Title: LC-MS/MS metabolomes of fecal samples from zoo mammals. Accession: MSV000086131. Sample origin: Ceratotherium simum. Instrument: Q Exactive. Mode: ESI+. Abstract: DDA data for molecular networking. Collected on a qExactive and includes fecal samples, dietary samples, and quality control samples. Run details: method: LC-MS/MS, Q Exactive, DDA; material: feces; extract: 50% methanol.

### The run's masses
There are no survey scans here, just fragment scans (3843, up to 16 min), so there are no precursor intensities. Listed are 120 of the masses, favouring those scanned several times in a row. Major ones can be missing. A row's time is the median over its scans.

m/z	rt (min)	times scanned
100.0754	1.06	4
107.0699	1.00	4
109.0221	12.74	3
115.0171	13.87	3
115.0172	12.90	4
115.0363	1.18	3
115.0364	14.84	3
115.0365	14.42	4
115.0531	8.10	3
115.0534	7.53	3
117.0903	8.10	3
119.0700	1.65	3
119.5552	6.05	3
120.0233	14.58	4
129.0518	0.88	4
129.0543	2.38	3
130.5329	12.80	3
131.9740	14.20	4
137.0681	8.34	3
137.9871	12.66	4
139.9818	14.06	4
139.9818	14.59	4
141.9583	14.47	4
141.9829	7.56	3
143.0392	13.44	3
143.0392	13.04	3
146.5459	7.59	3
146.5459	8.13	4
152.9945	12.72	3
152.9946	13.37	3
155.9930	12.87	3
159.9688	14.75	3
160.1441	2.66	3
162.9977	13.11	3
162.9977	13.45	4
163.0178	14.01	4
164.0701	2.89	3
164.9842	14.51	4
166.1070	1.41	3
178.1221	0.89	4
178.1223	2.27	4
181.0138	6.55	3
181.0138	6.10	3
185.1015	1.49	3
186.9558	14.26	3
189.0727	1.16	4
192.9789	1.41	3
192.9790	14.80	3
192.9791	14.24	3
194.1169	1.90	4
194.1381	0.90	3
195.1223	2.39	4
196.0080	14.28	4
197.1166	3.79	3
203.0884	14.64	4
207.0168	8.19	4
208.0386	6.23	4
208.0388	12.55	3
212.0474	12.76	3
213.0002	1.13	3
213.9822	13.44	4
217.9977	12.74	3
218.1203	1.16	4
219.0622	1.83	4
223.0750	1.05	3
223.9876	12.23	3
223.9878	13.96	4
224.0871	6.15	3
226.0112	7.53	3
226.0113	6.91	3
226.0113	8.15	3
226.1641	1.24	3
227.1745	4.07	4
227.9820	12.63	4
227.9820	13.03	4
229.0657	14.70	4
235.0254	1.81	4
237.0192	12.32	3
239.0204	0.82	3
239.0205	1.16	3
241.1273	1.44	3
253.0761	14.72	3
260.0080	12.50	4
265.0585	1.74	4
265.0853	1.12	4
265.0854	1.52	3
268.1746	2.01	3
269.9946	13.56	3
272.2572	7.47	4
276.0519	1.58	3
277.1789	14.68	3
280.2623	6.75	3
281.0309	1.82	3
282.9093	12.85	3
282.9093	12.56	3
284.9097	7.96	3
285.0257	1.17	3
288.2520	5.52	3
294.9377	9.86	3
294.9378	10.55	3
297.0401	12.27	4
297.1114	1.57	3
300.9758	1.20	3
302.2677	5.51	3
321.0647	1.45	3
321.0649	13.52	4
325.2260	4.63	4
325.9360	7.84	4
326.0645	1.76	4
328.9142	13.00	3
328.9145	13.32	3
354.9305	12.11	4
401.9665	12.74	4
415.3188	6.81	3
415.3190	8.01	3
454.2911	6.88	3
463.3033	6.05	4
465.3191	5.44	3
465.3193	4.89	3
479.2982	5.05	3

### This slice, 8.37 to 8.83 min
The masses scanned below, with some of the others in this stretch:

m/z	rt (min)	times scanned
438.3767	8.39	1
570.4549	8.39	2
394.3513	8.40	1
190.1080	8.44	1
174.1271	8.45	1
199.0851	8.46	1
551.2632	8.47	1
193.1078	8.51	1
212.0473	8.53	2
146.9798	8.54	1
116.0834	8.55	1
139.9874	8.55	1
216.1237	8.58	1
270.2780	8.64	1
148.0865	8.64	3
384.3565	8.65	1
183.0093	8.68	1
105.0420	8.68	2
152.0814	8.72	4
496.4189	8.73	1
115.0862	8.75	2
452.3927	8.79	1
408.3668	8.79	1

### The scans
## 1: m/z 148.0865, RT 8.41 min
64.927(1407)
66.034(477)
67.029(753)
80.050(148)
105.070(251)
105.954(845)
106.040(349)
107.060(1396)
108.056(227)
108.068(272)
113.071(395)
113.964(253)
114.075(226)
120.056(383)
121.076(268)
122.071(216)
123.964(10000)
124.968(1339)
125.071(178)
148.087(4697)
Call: Tentative composition C8H10N3+. Much of the strong signal is not assigned to this ion.

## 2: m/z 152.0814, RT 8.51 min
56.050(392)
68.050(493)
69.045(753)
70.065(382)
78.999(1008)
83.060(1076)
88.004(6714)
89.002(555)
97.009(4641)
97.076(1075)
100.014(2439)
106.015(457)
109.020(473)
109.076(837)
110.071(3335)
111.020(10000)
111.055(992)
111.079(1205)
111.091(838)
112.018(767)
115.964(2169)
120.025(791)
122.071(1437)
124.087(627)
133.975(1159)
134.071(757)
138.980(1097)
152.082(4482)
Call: The ion is C7H10N3O+. A better scan would help confirm this.

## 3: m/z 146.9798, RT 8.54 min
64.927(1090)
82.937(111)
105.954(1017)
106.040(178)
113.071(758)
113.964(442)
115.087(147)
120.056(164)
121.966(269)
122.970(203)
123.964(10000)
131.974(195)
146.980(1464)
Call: Reads as inorganic or metal-containing ion. Confidence 0.80.

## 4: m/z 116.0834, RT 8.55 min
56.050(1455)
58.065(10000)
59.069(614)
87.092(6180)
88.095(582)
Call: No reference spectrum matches. No formula scored well. By mass alone: 58.065 C3H8N+, 56.050 C3H6N+.

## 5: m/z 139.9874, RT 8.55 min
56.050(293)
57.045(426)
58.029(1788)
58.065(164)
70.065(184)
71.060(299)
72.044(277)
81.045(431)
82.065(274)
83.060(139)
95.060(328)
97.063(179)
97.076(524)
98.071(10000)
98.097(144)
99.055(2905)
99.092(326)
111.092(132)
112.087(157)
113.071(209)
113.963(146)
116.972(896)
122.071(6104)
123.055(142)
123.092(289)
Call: Reads as inorganic or metal-containing ion. A better scan would help confirm this. Confidence 0.78.

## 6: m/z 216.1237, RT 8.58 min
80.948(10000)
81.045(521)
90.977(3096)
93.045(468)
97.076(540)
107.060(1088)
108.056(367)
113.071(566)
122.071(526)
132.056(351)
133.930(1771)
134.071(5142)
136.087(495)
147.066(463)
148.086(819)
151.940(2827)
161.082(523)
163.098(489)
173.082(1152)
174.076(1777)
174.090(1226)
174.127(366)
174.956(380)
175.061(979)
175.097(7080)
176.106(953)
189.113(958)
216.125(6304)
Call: The ion is C11H14N5+.

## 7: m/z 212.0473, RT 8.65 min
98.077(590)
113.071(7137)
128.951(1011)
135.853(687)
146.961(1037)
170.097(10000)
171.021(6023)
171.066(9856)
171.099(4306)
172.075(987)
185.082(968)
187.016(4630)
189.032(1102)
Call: Probably not a sample metabolite as such: iron adduct ion, FeC7H14N3O+. A better scan would help confirm this. Confidence 0.92.

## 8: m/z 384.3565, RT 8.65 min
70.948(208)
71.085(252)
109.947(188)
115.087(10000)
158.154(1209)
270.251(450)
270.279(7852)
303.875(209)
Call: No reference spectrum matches. Candidate ion formulas, none certain: C22H46N3O2+ 0.62. Top candidate: [M+H]+ of C22H45N3O2. Under C22H46N3O2+: assigned product ions: 270.279 C17H36NO+, 158.154 C9H20NO+, 115.087 C5H11N2O+.

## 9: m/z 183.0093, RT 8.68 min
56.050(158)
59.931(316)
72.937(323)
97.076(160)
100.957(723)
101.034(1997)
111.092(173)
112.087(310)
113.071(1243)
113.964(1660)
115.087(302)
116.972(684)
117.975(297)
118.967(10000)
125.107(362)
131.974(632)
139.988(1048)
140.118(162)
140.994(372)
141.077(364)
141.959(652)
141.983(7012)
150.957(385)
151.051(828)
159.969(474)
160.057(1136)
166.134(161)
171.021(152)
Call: Reads as inorganic or metal-containing ion. Confidence 0.80.

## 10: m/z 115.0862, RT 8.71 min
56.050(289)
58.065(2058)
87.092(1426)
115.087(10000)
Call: C5H11N2O+; most likely C5H10N2O as [M+H]+. No structure assigned. Confidence 0.90.
Candidates for C5H10N2O [M+H]+, with the chance of each:
- 1,3-Dimethyl-2-imidazolidinone, CN1CCN(C)C1=O (0.34)
- 1-methylpiperazin-2-one, CN1CCNCC1=O (0.07)
- other (0.59)
Peak assignments:
- 56.050 C3H6N+ (C2H5NO lost)
- 58.065 C3H8N+ (C2H3NO lost)
- 87.092 C4H11N2+ (CO lost)
- 115.087 C5H11N2O+ (precursor)

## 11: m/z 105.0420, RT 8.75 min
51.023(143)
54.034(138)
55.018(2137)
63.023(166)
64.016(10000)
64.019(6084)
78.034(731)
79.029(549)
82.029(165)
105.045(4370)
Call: Tentative composition C4H6N2Na+. A better scan would help confirm this. Confidence 0.87.
Peak assignments:
- 64.016 C2H3NNa+ (C2H3N lost)
- 64.019 C4H2N+

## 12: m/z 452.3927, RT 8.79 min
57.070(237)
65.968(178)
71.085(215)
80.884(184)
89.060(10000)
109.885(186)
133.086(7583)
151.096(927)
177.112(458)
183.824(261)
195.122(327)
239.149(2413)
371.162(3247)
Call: Likely CCCCCCCCCCCCCCOCCOCCOCCOCCOCCO or a close isomer (C24H50O6, [M+NH4]+). Confidence 0.73. Class: Organooxygen compounds.
Peak assignments:
- 151.096 C6H15O4+
- 239.149 C10H23O6+

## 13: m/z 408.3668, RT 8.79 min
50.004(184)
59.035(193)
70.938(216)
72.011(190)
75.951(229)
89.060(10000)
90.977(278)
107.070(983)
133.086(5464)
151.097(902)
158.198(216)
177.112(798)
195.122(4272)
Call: Tentatively 2-[2-[2-(2-tetradecoxyethoxy)ethoxy]ethoxy]ethanol, CCCCCCCCCCCCCCOCCOCCOCCOCCO or a related isomer (C22H46O5, [M+NH4]+). Confidence 0.65.
Peak assignments:
- 107.070 C4H11O3+
- 151.097 C6H15O4+
- 195.122 C8H19O5+

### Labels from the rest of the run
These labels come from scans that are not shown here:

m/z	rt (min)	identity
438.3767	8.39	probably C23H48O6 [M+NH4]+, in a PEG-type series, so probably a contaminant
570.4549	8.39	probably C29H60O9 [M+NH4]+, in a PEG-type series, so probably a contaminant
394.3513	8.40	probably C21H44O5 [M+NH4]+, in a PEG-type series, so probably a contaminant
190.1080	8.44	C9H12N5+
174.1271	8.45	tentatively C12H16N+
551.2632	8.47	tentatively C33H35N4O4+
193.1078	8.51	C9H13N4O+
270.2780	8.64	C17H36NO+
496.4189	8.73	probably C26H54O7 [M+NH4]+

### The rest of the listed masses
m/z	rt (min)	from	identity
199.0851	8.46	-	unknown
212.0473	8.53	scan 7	probably an iron adduct ion
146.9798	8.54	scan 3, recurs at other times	probably an inorganic or metal-containing ion (perhaps background, or a peak's tail)
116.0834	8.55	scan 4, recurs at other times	unknown (perhaps background, or a peak's tail)
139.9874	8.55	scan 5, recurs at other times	probably an inorganic or metal-containing ion (perhaps background, or a peak's tail)
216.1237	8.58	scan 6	probably C11H14N5+
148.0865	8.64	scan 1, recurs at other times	tentatively C8H10N3+ (the spectrum may be mixed) (perhaps background, or a peak's tail)
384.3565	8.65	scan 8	unknown
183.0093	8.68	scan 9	probably an inorganic or metal-containing ion
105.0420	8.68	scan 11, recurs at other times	tentatively C4H6N2Na+ (perhaps background, or a peak's tail)
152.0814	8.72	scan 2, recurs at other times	probably C7H10N3O+ (perhaps background, or a peak's tail)
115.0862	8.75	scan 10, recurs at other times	probably C5H10N2O [M+H]+ (perhaps background, or a peak's tail)
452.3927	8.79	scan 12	likely CCCCCCCCCCCCCCOCCOCCOCCOCCOCCO or an isomer, C24H50O6 [M+NH4]+, usually a lab contaminant
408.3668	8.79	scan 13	tentatively 2-[2-[2-(2-tetradecoxyethoxy)ethoxy]ethoxy]ethanol or an isomer, C22H46O5 [M+NH4]+, usually a lab contaminant